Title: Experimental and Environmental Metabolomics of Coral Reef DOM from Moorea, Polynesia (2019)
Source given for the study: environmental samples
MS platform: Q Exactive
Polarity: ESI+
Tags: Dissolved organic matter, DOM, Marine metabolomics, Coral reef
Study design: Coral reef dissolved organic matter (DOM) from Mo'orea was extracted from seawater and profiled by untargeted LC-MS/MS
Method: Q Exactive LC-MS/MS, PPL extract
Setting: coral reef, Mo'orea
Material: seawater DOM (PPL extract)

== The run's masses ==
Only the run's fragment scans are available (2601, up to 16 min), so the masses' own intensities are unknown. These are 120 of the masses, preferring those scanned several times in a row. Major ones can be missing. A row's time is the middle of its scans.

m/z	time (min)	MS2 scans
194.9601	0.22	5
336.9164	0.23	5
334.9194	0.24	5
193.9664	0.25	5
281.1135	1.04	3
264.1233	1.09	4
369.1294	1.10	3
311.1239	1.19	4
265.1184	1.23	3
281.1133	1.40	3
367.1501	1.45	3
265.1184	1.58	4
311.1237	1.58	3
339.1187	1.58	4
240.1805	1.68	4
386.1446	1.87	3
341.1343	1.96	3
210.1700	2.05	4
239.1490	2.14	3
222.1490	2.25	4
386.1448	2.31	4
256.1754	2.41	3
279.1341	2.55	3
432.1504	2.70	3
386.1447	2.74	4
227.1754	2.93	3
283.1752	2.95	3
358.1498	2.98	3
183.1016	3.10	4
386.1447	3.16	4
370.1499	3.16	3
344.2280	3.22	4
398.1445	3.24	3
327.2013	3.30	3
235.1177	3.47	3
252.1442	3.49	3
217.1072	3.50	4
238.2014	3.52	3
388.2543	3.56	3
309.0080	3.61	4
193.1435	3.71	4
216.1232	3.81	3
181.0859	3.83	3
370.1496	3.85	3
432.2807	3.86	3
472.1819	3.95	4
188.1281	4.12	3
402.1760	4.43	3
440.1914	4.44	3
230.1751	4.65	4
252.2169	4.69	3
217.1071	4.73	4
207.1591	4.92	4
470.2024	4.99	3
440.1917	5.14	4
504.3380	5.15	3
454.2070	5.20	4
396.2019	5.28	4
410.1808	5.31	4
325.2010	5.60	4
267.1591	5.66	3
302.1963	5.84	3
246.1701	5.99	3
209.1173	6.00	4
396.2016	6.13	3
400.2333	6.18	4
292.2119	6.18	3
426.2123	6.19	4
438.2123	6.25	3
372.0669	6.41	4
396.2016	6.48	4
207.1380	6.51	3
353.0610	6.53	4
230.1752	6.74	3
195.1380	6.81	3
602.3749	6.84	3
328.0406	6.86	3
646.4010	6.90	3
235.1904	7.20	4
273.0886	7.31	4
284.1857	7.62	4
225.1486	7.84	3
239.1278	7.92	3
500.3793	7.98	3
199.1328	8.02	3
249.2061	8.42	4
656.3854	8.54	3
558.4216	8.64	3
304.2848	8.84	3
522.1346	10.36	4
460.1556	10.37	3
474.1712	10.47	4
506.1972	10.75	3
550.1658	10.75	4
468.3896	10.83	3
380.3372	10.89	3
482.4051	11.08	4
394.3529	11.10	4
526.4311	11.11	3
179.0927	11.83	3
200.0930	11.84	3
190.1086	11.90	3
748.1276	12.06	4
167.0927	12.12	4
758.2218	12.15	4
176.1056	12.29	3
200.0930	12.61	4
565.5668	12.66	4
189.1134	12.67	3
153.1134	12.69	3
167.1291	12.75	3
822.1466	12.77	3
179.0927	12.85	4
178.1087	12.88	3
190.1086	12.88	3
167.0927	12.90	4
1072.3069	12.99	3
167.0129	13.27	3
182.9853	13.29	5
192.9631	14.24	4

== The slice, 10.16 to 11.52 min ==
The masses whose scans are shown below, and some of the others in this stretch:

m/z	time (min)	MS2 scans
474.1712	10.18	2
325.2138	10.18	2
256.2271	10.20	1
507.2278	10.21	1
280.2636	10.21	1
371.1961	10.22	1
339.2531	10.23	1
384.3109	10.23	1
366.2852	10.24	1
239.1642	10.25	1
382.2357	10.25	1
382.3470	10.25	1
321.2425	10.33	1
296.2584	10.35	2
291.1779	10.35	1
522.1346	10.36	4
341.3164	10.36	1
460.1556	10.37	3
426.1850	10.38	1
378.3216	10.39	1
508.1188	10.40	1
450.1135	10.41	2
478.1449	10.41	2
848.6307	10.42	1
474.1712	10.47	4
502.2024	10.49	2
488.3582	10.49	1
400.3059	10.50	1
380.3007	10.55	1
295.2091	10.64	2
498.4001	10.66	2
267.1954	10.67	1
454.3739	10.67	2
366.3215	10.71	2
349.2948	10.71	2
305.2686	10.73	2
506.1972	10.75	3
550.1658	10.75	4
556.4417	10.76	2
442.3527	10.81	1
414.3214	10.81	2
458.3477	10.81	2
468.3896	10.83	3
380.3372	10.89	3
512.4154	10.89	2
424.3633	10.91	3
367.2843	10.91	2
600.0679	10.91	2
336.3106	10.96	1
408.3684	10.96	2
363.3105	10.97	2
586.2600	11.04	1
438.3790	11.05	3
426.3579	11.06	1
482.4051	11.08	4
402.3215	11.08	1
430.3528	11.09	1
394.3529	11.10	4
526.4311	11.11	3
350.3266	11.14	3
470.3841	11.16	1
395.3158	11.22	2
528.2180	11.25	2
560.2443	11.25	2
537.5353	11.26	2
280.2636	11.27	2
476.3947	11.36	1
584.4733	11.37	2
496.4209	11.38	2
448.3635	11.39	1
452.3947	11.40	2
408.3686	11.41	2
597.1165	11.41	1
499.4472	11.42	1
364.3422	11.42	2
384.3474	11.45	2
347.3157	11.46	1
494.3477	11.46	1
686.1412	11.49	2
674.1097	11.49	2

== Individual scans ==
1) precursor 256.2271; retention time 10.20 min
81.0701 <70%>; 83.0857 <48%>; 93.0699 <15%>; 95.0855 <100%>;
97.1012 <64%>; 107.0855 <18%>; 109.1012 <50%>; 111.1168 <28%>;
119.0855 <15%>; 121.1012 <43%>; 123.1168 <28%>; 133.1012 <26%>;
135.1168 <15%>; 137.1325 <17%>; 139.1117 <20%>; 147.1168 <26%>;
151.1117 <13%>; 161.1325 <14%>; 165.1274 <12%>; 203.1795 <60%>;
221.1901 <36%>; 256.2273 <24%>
Composition C15H30NO2+; not identified further.
Annotated peaks: m/z 256.2273 precursor | m/z 221.1901 C15H25O+ | m/z 203.1795 C15H23+ | m/z 161.1325 C12H17+ | m/z 139.1117 C9H15O+ | m/z 137.1325 C10H17+ | m/z 135.1168 C10H15+ | m/z 133.1012 C10H13+ | m/z 123.1168 C9H15+ | m/z 121.1012 C9H13+ | m/z 119.0855 C9H11+ | m/z 111.1168 C8H15+ | m/z 109.1012 C8H13+ | m/z 107.0855 C8H11+ | m/z 97.1012 C7H13+ | m/z 95.0855 C7H11+ | m/z 93.0699 C7H9+ | m/z 83.0857 C6H11+ | m/z 81.0701 C6H9+

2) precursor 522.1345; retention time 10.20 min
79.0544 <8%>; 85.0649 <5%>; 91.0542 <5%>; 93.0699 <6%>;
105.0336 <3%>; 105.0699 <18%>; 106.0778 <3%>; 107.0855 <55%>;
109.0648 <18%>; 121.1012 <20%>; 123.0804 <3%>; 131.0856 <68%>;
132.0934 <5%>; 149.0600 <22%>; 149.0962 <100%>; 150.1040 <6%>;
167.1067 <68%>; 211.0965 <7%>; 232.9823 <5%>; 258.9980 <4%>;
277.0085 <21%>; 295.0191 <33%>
By mass alone: 167.1067 C10H15O2+, 149.0962 C10H13O+, 131.0856 C10H11+, 121.1012 C9H13+, 109.0648 C7H9O+, 107.0855 C8H11+, 105.0699 C8H9+, 93.0699 C7H9+, 91.0542 C7H7+, 85.0649 C5H9O+, 79.0544 C6H7+. Candidate ion formulas, none certain: C18H30NNaO13P+, score 0.19. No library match.

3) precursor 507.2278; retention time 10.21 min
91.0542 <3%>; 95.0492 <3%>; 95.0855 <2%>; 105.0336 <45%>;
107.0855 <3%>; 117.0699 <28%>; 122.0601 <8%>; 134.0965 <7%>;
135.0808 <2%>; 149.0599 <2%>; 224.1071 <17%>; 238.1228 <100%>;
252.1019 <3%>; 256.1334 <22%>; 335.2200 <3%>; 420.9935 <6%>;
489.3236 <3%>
Likely formula C32H30N2O4 ([M+H]+, ion C32H31N2O4+).
Structure candidates for C32H30N2O4 [M+H]+, most likely first: 0.16 Asperphenamate, O=C(NC(COC(=O)C(Cc1ccccc1)NC(=O)c1ccccc1)Cc1ccccc1)c1ccccc1 | 0.84 not listed
Annotated peaks: m/z 256.1334 C16H18NO2+ | m/z 238.1228 C16H16NO+ | m/z 224.1071 C15H14NO+ | m/z 134.0965 C9H12N+ | m/z 122.0601 C7H8NO+ | m/z 117.0699 C9H9+ | m/z 105.0336 C7H5O+

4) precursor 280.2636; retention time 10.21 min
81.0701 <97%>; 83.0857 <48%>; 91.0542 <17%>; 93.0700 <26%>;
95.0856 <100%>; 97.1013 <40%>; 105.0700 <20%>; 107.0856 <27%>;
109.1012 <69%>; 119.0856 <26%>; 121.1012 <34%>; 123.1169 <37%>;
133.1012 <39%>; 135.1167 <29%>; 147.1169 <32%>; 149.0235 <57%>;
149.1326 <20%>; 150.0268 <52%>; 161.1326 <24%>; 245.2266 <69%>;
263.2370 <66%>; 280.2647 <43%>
Composition C18H34NO+; not identified further.
Annotated peaks: m/z 280.2647 precursor | m/z 263.2370 C18H31O+ | m/z 245.2266 C18H29+ | m/z 149.1326 C11H17+ | m/z 147.1169 C11H15+ | m/z 135.1167 C10H15+ | m/z 133.1012 C10H13+ | m/z 123.1169 C9H15+ | m/z 121.1012 C9H13+ | m/z 119.0856 C9H11+ | m/z 109.1012 C8H13+ | m/z 107.0856 C8H11+ | m/z 105.0700 C8H9+ | m/z 97.1013 C7H13+ | m/z 95.0856 C7H11+ | m/z 93.0700 C7H9+ | m/z 91.0542 C7H7+ | m/z 83.0857 C6H11+ | m/z 81.0701 C6H9+

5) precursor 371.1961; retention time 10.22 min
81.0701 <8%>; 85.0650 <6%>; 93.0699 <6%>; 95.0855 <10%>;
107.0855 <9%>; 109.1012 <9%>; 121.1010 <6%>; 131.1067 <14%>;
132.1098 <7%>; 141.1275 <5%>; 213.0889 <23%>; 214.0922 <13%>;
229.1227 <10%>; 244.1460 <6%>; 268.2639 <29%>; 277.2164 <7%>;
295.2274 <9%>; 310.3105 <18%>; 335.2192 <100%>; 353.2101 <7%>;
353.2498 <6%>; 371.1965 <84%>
Likely formula C18H33ClO4 ([M+Na]+, ion C18H33ClNaO4+).
Annotated peaks: m/z 371.1965 precursor | m/z 335.2192 C18H32NaO4+ | m/z 295.2274 C18H31O3+ | m/z 277.2164 C18H29O2+ | m/z 213.0889 C8H18ClO4+ | m/z 141.1275 C9H17O+ | m/z 131.1067 C7H15O2+ | m/z 121.1010 C9H13+ | m/z 109.1012 C8H13+ | m/z 107.0855 C8H11+ | m/z 95.0855 C7H11+ | m/z 93.0699 C7H9+ | m/z 85.0650 C5H9O+ | m/z 81.0701 C6H9+

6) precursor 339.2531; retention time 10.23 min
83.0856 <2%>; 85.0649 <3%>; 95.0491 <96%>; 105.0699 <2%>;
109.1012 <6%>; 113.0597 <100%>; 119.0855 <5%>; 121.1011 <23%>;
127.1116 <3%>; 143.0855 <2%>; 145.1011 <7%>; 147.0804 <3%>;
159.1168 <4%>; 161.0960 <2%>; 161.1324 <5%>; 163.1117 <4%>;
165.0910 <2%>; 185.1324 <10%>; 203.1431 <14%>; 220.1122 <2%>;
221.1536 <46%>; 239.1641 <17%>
Likely formula C20H34O4 ([M+H]+, ion C20H35O4+).
Annotated peaks: m/z 239.1641 C14H23O3+ | m/z 221.1536 C14H21O2+ | m/z 185.1324 C14H17+ | m/z 163.1117 C11H15O+ | m/z 161.1324 C12H17+ | m/z 159.1168 C12H15+ | m/z 145.1011 C11H13+ | m/z 121.1011 C9H13+ | m/z 119.0855 C9H11+ | m/z 113.0597 C6H9O2+ | m/z 109.1012 C8H13+ | m/z 95.0491 C6H7O+

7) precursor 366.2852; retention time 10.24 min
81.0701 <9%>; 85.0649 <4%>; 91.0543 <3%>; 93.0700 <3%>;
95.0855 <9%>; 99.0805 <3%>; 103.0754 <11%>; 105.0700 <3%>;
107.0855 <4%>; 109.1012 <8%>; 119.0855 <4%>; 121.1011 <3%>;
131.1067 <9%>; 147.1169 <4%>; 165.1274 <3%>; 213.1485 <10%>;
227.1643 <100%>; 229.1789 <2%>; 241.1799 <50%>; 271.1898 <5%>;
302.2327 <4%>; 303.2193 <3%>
Ion formula probably C18H40NO6+. This scan alone may not settle the call. Some main peaks are unassigned, so the spectrum may be mixed.

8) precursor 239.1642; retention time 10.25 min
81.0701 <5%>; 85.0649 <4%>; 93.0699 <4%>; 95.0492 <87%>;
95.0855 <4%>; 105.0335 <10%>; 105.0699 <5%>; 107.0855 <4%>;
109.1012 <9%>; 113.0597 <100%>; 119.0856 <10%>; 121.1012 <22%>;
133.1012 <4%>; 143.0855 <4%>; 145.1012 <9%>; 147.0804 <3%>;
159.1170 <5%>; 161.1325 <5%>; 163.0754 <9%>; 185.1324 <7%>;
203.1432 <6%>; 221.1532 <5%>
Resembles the [M+H]+ spectrum of 7-methylidene-10-oxo-4-propan-2-ylundec-5-enoic acid (C=C(C=CC(CCC(=O)O)C(C)C)CCC(C)=O, m/z 253.1798); the precursor differs by -CH2. Ion C14H23O3+, neutral C14H22O3. The link is tentative.
Annotated peaks: m/z 221.1532 C14H21O2+ | m/z 203.1432 C14H19O+ | m/z 185.1324 C14H17+ | m/z 161.1325 C12H17+ | m/z 159.1170 C12H15+ | m/z 145.1012 C11H13+ | m/z 143.0855 C11H11+ | m/z 133.1012 C10H13+ | m/z 121.1012 C9H13+ | m/z 119.0856 C9H11+ | m/z 113.0597 C6H9O2+ | m/z 109.1012 C8H13+ | m/z 107.0855 C8H11+ | m/z 105.0699 C8H9+ | m/z 95.0855 C7H11+ | m/z 95.0492 C6H7O+ | m/z 93.0699 C7H9+ | m/z 85.0649 C5H9O+ | m/z 81.0701 C6H9+

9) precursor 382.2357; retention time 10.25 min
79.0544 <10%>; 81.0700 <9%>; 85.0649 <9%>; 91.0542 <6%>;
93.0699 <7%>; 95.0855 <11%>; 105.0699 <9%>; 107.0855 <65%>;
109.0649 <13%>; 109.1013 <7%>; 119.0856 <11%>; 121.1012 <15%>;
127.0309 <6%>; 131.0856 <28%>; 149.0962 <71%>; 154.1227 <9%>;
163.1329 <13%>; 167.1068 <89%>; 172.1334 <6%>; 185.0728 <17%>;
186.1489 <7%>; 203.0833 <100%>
By mass alone: 172.1334 C9H18NO2+, 167.1068 C10H15O2+, 163.1329 C8H19O3+, 154.1227 C9H16NO+, 149.0962 C10H13O+, 131.0856 C10H11+, 121.1012 C9H13+, 119.0856 C9H11+, 109.1013 C8H13+, 109.0649 C7H9O+, 107.0855 C8H11+, 105.0699 C8H9+, 95.0855 C7H11+, 93.0699 C7H9+, 91.0542 C7H7+, 85.0649 C5H9O+, 81.0700 C6H9+, 79.0544 C6H7+. No formula scored well. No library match.

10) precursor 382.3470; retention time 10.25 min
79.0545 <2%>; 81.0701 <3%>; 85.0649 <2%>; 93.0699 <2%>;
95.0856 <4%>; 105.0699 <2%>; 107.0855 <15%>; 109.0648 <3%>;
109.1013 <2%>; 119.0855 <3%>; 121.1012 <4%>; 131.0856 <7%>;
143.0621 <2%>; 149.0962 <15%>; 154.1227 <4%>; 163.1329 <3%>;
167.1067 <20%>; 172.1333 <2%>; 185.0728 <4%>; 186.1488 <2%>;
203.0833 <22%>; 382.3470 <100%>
By mass alone: 172.1333 C9H18NO2+, 167.1067 C10H15O2+, 163.1329 C8H19O3+, 154.1227 C9H16NO+, 149.0962 C10H13O+, 131.0856 C10H11+, 121.1012 C9H13+, 119.0855 C9H11+, 109.1013 C8H13+, 109.0648 C7H9O+, 107.0855 C8H11+, 105.0699 C8H9+, 95.0856 C7H11+, 93.0699 C7H9+, 85.0649 C5H9O+, 81.0701 C6H9+, 79.0545 C6H7+. No formula scored well. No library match.

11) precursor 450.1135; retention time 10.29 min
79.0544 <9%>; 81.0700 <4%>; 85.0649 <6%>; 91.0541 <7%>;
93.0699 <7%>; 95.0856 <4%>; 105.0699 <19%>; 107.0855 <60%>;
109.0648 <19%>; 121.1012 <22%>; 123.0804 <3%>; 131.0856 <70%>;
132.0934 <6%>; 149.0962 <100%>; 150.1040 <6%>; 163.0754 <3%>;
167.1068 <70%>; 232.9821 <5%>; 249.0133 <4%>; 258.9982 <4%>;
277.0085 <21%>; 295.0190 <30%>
By mass alone: 167.1068 C10H15O2+, 149.0962 C10H13O+, 131.0856 C10H11+, 121.1012 C9H13+, 109.0648 C7H9O+, 107.0855 C8H11+, 105.0699 C8H9+, 93.0699 C7H9+, 91.0541 C7H7+, 85.0649 C5H9O+, 79.0544 C6H7+. Candidate ion formulas, none certain: C15H26NNaO11P+, score 0.17. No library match.

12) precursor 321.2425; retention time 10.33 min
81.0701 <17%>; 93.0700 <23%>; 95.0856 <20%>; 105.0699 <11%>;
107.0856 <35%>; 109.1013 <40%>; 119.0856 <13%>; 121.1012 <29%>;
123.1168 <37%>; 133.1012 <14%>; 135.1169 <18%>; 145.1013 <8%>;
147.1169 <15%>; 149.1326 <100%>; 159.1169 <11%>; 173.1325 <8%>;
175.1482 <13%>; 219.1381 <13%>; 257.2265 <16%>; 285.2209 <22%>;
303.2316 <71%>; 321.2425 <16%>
Composition C20H33O3+; not identified further.
Annotated peaks: m/z 321.2425 precursor | m/z 303.2316 C20H31O2+ | m/z 285.2209 C20H29O+ | m/z 257.2265 C19H29+ | m/z 219.1381 C14H19O2+ | m/z 175.1482 C13H19+ | m/z 173.1325 C13H17+ | m/z 159.1169 C12H15+ | m/z 149.1326 C11H17+ | m/z 147.1169 C11H15+ | m/z 145.1013 C11H13+ | m/z 135.1169 C10H15+ | m/z 133.1012 C10H13+ | m/z 123.1168 C9H15+ | m/z 121.1012 C9H13+ | m/z 119.0856 C9H11+ | m/z 109.1013 C8H13+ | m/z 107.0856 C8H11+ | m/z 105.0699 C8H9+ | m/z 95.0856 C7H11+ | m/z 93.0700 C7H9+ | m/z 81.0701 C6H9+

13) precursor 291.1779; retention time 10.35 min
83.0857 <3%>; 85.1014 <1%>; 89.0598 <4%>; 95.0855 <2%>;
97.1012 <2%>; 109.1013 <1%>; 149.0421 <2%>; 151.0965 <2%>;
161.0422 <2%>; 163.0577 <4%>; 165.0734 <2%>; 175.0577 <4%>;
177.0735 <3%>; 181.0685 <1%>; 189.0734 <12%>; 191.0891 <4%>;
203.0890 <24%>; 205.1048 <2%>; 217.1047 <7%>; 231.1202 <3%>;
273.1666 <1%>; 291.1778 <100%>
Ion formula probably C18H27OS+.
Annotated peaks: m/z 291.1778 precursor | m/z 273.1666 C18H25S+ | m/z 231.1202 C15H19S+ | m/z 217.1047 C14H17S+ | m/z 205.1048 C13H17S+ | m/z 203.0890 C13H15S+ | m/z 191.0891 C12H15S+ | m/z 189.0734 C12H13S+ | m/z 177.0735 C11H13S+ | m/z 175.0577 C11H11S+ | m/z 165.0734 C10H13S+ | m/z 163.0577 C10H11S+ | m/z 161.0422 C10H9S+ | m/z 149.0421 C9H9S+ | m/z 109.1013 C8H13+ | m/z 97.1012 C7H13+ | m/z 95.0855 C7H11+ | m/z 83.0857 C6H11+

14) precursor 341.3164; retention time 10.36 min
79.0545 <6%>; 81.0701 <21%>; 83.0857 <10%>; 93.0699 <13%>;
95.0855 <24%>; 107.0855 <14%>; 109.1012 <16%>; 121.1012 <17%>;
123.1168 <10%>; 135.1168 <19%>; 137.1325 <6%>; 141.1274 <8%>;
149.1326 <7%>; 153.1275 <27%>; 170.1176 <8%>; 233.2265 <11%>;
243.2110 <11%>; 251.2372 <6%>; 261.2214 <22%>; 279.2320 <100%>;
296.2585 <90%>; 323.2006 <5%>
Ion formula probably C20H41N2O2+. Another ion of the same compound would help confirm this.
Annotated peaks: m/z 296.2585 C18H34NO2+ | m/z 251.2372 C17H31O+ | m/z 233.2265 C17H29+ | m/z 170.1176 C9H16NO2+ | m/z 153.1275 C10H17O+ | m/z 149.1326 C11H17+ | m/z 141.1274 C9H17O+ | m/z 137.1325 C10H17+ | m/z 135.1168 C10H15+ | m/z 123.1168 C9H15+ | m/z 121.1012 C9H13+ | m/z 109.1012 C8H13+ | m/z 107.0855 C8H11+ | m/z 95.0855 C7H11+ | m/z 93.0699 C7H9+ | m/z 83.0857 C6H11+ | m/z 81.0701 C6H9+ | m/z 79.0545 C6H7+

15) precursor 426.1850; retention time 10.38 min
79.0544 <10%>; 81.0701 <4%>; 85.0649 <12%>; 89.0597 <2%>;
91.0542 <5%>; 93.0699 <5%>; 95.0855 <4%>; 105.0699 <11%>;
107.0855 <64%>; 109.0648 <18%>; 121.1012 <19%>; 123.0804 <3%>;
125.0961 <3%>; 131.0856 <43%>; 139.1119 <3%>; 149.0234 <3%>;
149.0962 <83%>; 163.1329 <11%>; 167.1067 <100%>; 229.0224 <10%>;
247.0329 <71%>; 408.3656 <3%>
Likely formula C18H33BrO5 ([M+NH4]+, ion C18H37BrNO5+).
Annotated peaks: m/z 229.0224 C10H14BrO+ | m/z 167.1067 C10H15O2+ | m/z 163.1329 C8H19O3+ | m/z 149.0962 C10H13O+ | m/z 131.0856 C10H11+ | m/z 121.1012 C9H13+ | m/z 109.0648 C7H9O+ | m/z 107.0855 C8H11+ | m/z 105.0699 C8H9+ | m/z 93.0699 C7H9+ | m/z 91.0542 C7H7+ | m/z 85.0649 C5H9O+ | m/z 79.0544 C6H7+

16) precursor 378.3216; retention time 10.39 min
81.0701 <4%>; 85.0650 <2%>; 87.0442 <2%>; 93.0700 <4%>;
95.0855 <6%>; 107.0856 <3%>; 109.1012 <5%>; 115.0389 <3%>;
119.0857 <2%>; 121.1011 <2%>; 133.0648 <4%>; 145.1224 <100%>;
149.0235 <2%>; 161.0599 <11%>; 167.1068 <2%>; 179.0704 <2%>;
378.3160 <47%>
Likely formula C20H40O5 ([M+NH4]+, ion C20H44NO5+). This scan alone may not settle the call.
Structure candidates, most likely first: 0.48 1,6,11,16,21-pentaoxacyclopentacosane, C1CCOCCCCOCCCCOCCCCOCCCCOC1 as [M+NH4]+ | 0.04 4-[4-[4-[4-(4-aminobutoxy)butoxy]butoxy]butoxy]butan-1-ol, NCCCCOCCCCOCCCCOCCCCOCCCCO as [M+H]+ | 0.48 not listed
Annotated peaks: m/z 145.1224 C8H17O2+ | m/z 109.1012 C8H13+ | m/z 95.0855 C7H11+ | m/z 81.0701 C6H9+

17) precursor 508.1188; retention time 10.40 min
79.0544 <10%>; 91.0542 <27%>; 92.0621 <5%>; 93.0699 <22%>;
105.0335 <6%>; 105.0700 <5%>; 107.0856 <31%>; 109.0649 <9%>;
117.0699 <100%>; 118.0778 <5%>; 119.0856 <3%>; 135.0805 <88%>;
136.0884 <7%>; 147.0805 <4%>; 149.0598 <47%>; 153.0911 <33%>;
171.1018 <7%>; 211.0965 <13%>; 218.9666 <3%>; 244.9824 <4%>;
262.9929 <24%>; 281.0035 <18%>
By mass alone: 171.1018 C9H15O3+, 153.0911 C9H13O2+, 135.0805 C9H11O+, 117.0699 C9H9+, 109.0649 C7H9O+, 107.0856 C8H11+, 105.0700 C8H9+, 93.0699 C7H9+, 91.0542 C7H7+, 79.0544 C6H7+. Candidate ion formulas, none certain: C17H28NNaO13P+, score 0.15. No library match.

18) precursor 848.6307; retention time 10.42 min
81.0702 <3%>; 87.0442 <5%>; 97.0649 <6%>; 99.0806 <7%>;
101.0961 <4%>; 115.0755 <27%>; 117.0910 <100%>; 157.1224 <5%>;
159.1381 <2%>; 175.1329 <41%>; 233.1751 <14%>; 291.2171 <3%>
Likely CC(O)COC(C)COC(C)COC(C)COC(C)COC(C)COC(C)COC(C)COC(C)COC(C)COC(C)COC(C)COC(C)COC(C)CO (C42H86O15, [M+NH4]+).
Structure candidates for C42H86O15 [M+NH4]+, most likely first: 0.78 CC(O)COC(C)COC(C)COC(C)COC(C)COC(C)COC(C)COC(C)COC(C)COC(C)COC(C)COC(C)COC(C)COC(C)CO | 0.22 not listed
Annotated peaks: m/z 233.1751 C12H25O4+ | m/z 175.1329 C9H19O3+ | m/z 157.1224 C9H17O2+ | m/z 117.0910 C6H13O2+ | m/z 115.0755 C6H11O2+ | m/z 101.0961 C6H13O+ | m/z 99.0806 C6H11O+ | m/z 97.0649 C6H9O+ | m/z 87.0442 C4H7O2+

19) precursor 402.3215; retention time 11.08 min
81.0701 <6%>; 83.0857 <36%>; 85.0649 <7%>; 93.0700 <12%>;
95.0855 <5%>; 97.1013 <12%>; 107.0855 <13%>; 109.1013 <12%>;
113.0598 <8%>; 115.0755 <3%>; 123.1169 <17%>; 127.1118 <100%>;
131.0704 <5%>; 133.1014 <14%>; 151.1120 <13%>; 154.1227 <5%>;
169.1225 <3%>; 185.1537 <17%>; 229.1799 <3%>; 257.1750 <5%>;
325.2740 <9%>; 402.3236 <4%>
Ion formula probably C22H44NO5+.
Annotated peaks: m/z 402.3236 precursor | m/z 325.2740 C20H37O3+ | m/z 257.1750 C14H25O4+ | m/z 185.1537 C11H21O2+ | m/z 154.1227 C9H16NO+ | m/z 151.1120 C10H15O+ | m/z 133.1014 C10H13+ | m/z 131.0704 C6H11O3+ | m/z 127.1118 C8H15O+ | m/z 123.1169 C9H15+ | m/z 113.0598 C6H9O2+ | m/z 109.1013 C8H13+ | m/z 107.0855 C8H11+ | m/z 97.1013 C7H13+ | m/z 95.0855 C7H11+ | m/z 93.0700 C7H9+ | m/z 85.0649 C5H9O+ | m/z 83.0857 C6H11+ | m/z 81.0701 C6H9+

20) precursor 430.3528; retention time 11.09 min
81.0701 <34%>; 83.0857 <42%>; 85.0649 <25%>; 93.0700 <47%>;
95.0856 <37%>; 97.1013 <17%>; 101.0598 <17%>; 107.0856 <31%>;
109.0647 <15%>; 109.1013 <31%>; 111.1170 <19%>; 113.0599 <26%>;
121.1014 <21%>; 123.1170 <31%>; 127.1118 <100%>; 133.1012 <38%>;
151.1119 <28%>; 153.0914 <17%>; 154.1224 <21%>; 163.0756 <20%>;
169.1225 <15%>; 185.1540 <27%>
Ion formula probably C24H48NO5+.
Annotated peaks: m/z 185.1540 C11H21O2+ | m/z 169.1225 C10H17O2+ | m/z 163.0756 C10H11O2+ | m/z 154.1224 C9H16NO+ | m/z 153.0914 C9H13O2+ | m/z 151.1119 C10H15O+ | m/z 133.1012 C10H13+ | m/z 127.1118 C8H15O+ | m/z 123.1170 C9H15+ | m/z 121.1014 C9H13+ | m/z 113.0599 C6H9O2+ | m/z 111.1170 C8H15+ | m/z 109.1013 C8H13+ | m/z 109.0647 C7H9O+ | m/z 107.0856 C8H11+ | m/z 101.0598 C5H9O2+ | m/z 97.1013 C7H13+ | m/z 95.0856 C7H11+ | m/z 93.0700 C7H9+ | m/z 85.0649 C5H9O+ | m/z 83.0857 C6H11+ | m/z 81.0701 C6H9+

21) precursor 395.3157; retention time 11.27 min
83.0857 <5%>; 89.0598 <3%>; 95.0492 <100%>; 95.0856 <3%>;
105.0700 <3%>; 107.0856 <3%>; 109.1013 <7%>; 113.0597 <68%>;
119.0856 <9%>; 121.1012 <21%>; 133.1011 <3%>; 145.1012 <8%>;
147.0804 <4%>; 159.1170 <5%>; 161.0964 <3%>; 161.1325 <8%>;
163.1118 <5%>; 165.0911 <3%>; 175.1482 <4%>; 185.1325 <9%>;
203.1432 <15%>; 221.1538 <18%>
Composition C24H43O4+; not identified further.
Annotated peaks: m/z 221.1538 C14H21O2+ | m/z 203.1432 C14H19O+ | m/z 185.1325 C14H17+ | m/z 163.1118 C11H15O+ | m/z 161.1325 C12H17+ | m/z 159.1170 C12H15+ | m/z 145.1012 C11H13+ | m/z 121.1012 C9H13+ | m/z 119.0856 C9H11+ | m/z 113.0597 C6H9O2+ | m/z 109.1013 C8H13+ | m/z 95.0492 C6H7O+ | m/z 83.0857 C6H11+

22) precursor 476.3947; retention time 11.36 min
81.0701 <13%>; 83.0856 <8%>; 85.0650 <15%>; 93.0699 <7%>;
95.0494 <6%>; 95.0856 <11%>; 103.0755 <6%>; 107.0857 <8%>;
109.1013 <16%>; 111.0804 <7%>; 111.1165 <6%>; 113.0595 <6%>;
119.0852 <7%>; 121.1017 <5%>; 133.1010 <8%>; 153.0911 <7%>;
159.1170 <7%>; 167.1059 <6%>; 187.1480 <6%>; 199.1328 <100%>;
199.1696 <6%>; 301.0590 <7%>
Composition C26H54NO6+; not identified further. Another ion of the same compound would help confirm this.
Annotated peaks: m/z 199.1696 C12H23O2+ | m/z 199.1328 C11H19O3+ | m/z 187.1480 C14H19+ | m/z 167.1059 C10H15O2+ | m/z 159.1170 C12H15+ | m/z 153.0911 C9H13O2+ | m/z 133.1010 C10H13+ | m/z 121.1017 C9H13+ | m/z 119.0852 C9H11+ | m/z 113.0595 C6H9O2+ | m/z 111.1165 C8H15+ | m/z 111.0804 C7H11O+ | m/z 109.1013 C8H13+ | m/z 107.0857 C8H11+ | m/z 103.0755 C5H11O2+ | m/z 95.0856 C7H11+ | m/z 95.0494 C6H7O+ | m/z 93.0699 C7H9+ | m/z 85.0650 C5H9O+ | m/z 83.0856 C6H11+ | m/z 81.0701 C6H9+

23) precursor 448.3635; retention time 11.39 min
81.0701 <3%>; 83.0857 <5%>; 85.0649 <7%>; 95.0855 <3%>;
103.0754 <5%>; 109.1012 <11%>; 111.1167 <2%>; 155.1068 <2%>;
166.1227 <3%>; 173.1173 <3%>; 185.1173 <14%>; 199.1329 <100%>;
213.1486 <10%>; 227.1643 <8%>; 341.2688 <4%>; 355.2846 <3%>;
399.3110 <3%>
Ion formula probably C24H50NO6+. This scan alone may not settle the call.
Annotated peaks: m/z 227.1643 C13H23O3+ | m/z 213.1486 C12H21O3+ | m/z 199.1329 C11H19O3+ | m/z 185.1173 C10H17O3+ | m/z 109.1012 C8H13+ | m/z 103.0754 C5H11O2+ | m/z 85.0649 C5H9O+ | m/z 83.0857 C6H11+

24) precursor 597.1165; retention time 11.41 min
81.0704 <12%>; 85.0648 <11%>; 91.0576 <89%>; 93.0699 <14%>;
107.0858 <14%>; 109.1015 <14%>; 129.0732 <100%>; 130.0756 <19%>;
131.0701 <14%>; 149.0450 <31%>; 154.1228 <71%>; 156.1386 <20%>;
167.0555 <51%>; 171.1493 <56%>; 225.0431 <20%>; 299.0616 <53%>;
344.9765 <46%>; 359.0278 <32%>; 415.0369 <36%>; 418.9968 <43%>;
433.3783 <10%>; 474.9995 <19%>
Likely siloxane background ion. This scan alone may not settle the call.

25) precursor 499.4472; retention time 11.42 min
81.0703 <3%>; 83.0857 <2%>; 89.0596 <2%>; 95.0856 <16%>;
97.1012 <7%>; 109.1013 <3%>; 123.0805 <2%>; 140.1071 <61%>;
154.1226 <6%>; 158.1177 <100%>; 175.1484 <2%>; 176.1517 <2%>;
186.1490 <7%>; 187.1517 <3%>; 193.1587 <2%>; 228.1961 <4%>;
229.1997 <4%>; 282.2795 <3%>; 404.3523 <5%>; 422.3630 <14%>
Likely the lipid CAR 22:1 (C29H55NO4, [M+NH4]+).
Annotated peaks: m/z 422.3630 C26H48NO3+ | m/z 404.3523 C26H46NO2+ | m/z 228.1961 C13H26NO2+ | m/z 186.1490 C10H20NO2+ | m/z 158.1177 C8H16NO2+ | m/z 154.1226 C9H16NO+ | m/z 140.1071 C8H14NO+ | m/z 97.1012 C7H13+ | m/z 95.0856 C7H11+

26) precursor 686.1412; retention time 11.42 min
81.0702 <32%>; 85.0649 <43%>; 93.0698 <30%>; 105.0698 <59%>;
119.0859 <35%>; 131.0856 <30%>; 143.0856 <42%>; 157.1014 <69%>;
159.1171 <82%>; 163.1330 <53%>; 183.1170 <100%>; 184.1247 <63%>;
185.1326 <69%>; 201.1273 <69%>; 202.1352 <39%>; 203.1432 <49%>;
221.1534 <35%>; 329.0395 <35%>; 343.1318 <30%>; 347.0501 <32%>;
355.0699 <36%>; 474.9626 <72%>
By mass alone: 163.1330 C8H19O3+, 159.1171 C12H15+, 157.1014 C12H13+, 143.0856 C11H11+, 131.0856 C10H11+, 119.0859 C9H11+, 105.0698 C8H9+, 93.0698 C7H9+, 85.0649 C5H9O+, 81.0702 C6H9+. No formula scored well. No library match.

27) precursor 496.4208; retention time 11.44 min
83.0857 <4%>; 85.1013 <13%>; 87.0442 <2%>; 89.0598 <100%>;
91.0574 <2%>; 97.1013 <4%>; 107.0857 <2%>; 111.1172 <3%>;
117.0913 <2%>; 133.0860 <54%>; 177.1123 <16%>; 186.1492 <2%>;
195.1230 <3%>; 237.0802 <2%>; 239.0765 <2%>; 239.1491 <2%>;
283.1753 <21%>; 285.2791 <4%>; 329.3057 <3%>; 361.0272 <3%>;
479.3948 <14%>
Likely formula C26H54O7 ([M+NH4]+, ion C26H58NO7+).
Annotated peaks: m/z 479.3948 C26H55O7+ | m/z 283.1753 C12H27O7+ | m/z 97.1013 C7H13+ | m/z 85.1013 C6H13+

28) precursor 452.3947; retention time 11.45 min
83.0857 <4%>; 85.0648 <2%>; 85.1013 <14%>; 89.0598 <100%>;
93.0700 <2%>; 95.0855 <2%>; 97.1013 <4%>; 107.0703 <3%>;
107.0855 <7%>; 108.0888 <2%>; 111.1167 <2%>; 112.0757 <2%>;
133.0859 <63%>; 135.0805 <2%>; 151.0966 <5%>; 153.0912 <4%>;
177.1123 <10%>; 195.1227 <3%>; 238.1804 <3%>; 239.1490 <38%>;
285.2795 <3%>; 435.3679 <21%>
Tentatively CCCCCCCCCCCCCCOCCOCCOCCOCCOCCO or a related isomer (C24H50O6, [M+NH4]+).
Structure candidates for C24H50O6 [M+NH4]+, most likely first: 0.22 CCCCCCCCCCCCCCOCCOCCOCCOCCOCCO | 0.78 not listed
Annotated peaks: m/z 435.3679 C24H51O6+ | m/z 239.1490 C10H23O6+ | m/z 153.0912 C9H13O2+ | m/z 151.0966 C6H15O4+ | m/z 107.0855 C8H11+ | m/z 97.1013 C7H13+ | m/z 85.1013 C6H13+ | m/z 83.0857 C6H11+

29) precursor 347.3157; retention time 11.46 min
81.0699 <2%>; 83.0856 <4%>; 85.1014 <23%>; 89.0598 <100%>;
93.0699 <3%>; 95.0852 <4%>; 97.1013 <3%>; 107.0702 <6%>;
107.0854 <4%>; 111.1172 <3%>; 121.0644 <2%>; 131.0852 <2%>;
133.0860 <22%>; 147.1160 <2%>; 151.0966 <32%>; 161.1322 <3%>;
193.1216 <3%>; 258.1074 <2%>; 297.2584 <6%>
Likely 2-[2-(2-tetradecoxyethoxy)ethoxy]ethanol, CCCCCCCCCCCCCCOCCOCCOCCO or a close isomer (C20H42O4, [M+H]+). Likely class: Organooxygen compounds.
Annotated peaks: m/z 151.0966 C6H15O4+ | m/z 107.0702 C4H11O3+ | m/z 85.1014 C6H13+ | m/z 83.0856 C6H11+

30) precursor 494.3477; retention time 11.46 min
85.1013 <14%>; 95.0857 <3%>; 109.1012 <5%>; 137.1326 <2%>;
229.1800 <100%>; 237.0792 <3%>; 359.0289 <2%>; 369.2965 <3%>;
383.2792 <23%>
Candidate ion formulas, none certain: C28H48NO6+, score 0.86. Assuming C28H48NO6+: assigned product ions: 383.2792 C22H39O5+, 229.1800 C13H25O3+, 109.1012 C8H13+, 85.1013 C6H13+. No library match.

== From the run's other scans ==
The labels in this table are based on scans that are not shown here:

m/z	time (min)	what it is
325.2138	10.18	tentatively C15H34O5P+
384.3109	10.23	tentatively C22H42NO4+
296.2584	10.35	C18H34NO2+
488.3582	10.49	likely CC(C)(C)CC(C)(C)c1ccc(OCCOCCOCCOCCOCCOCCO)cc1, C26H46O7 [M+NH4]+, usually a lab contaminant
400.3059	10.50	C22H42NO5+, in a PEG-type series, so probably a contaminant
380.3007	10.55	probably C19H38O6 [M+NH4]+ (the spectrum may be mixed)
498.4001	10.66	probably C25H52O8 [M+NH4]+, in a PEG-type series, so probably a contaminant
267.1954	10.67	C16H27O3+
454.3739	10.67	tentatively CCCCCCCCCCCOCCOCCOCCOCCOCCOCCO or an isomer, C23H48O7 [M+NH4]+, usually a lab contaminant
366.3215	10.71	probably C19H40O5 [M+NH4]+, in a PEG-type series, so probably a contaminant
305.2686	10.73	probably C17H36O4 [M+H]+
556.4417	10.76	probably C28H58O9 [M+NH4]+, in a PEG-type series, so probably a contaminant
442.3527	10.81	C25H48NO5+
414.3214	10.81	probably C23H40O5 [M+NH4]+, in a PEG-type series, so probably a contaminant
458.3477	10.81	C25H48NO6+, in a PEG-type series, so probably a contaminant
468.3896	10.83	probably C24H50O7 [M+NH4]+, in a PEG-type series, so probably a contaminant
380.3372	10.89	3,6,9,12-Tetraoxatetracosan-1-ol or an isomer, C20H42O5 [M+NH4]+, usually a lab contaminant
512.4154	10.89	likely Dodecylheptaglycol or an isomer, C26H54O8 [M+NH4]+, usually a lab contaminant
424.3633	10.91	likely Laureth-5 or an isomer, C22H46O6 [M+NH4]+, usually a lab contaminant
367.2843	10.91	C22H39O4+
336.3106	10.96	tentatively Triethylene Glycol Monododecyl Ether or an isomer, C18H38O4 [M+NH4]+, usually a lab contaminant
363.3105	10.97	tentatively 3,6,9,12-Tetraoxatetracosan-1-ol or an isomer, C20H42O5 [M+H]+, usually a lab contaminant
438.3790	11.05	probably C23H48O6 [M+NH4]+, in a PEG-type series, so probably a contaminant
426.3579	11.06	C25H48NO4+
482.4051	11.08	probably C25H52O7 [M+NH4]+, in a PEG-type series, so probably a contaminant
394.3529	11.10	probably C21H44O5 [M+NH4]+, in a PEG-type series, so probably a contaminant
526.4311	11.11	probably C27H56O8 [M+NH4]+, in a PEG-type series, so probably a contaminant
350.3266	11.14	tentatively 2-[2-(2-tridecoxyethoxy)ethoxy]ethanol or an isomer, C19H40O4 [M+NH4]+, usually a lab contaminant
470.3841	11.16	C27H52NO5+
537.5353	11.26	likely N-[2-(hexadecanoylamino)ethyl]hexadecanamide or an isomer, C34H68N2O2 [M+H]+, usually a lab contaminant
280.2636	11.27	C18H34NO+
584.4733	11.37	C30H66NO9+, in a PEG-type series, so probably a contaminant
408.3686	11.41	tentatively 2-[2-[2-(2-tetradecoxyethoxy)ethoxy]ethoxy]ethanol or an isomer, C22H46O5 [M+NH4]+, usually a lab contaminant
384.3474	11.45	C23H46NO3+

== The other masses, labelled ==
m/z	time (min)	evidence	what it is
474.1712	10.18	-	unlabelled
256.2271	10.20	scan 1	C15H30NO2+
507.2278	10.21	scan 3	probably C32H30N2O4 [M+H]+
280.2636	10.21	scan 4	C18H34NO+
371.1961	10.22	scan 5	probably C18H33ClO4 [M+Na]+
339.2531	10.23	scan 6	probably C20H34O4 [M+H]+
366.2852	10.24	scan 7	tentatively C18H40NO6+ (the spectrum may be mixed)
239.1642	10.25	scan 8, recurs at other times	probably C14H22O3 [M+H]+ (perhaps background, or a peak's tail)
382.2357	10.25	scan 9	unlabelled
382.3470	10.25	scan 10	unlabelled
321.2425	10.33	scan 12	C20H33O3+
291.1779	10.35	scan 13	tentatively C18H27OS+
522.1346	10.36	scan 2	unlabelled
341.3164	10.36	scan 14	tentatively C20H41N2O2+
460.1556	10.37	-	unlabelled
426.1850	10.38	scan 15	probably C18H33BrO5 [M+NH4]+
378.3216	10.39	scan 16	probably C20H40O5 [M+NH4]+
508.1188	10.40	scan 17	unlabelled
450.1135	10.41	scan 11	unlabelled
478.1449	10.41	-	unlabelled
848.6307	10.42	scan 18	likely CC(O)COC(C)COC(C)COC(C)COC(C)COC(C)COC(C)COC(C)COC(C)COC(C)COC(C)COC(C)COC(C)COC(C)CO, C42H86O15 [M+NH4]+, usually a lab contaminant
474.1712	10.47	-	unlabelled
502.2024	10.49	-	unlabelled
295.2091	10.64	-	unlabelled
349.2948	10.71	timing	probably [M+H]+ of the molecule that gives 366.3215 (C19H40O5), in a PEG-type series, so probably a contaminant
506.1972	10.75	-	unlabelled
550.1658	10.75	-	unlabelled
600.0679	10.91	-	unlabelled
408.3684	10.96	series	likely an ethoxylated polymer, one of a series 44.026 Da apart in neutral mass
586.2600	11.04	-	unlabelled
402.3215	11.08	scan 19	tentatively C22H44NO5+
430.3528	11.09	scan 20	tentatively C24H48NO5+
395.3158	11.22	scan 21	C24H43O4+
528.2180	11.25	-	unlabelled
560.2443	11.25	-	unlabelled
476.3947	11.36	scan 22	probably C26H54NO6+
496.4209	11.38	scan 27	probably C26H54O7 [M+NH4]+, in a PEG-type series, so probably a contaminant
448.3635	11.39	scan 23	tentatively C24H50NO6+
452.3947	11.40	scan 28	tentatively CCCCCCCCCCCCCCOCCOCCOCCOCCOCCO or an isomer, C24H50O6 [M+NH4]+, usually a lab contaminant
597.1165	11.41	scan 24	probably a siloxane background ion
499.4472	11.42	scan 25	likely CAR 22:1, C29H55NO4 [M+NH4]+
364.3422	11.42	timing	probably [M+NH4]+ of the molecule that gives 347.3157 (likely 2-[2-(2-tetradecoxyethoxy)ethoxy]ethanol or an isomer), usually a lab contaminant
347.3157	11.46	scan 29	likely 2-[2-(2-tetradecoxyethoxy)ethoxy]ethanol or an isomer, C20H42O4 [M+H]+, usually a lab contaminant
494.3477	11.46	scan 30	unlabelled
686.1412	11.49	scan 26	unlabelled
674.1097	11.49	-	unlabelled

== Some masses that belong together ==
- At 10.71 min, 2 masses probably come from one molecule, C19H40O5, in a PEG-type series, so probably a contaminant: 366.3215 [M+NH4]+ and 349.2948 [M+H]+.
- At 11.46 min, 2 masses probably come from one molecule, likely 2-[2-(2-tetradecoxyethoxy)ethoxy]ethanol or an isomer (C20H42O4), usually a lab contaminant: 347.3157 [M+H]+ and 364.3422 [M+NH4]+.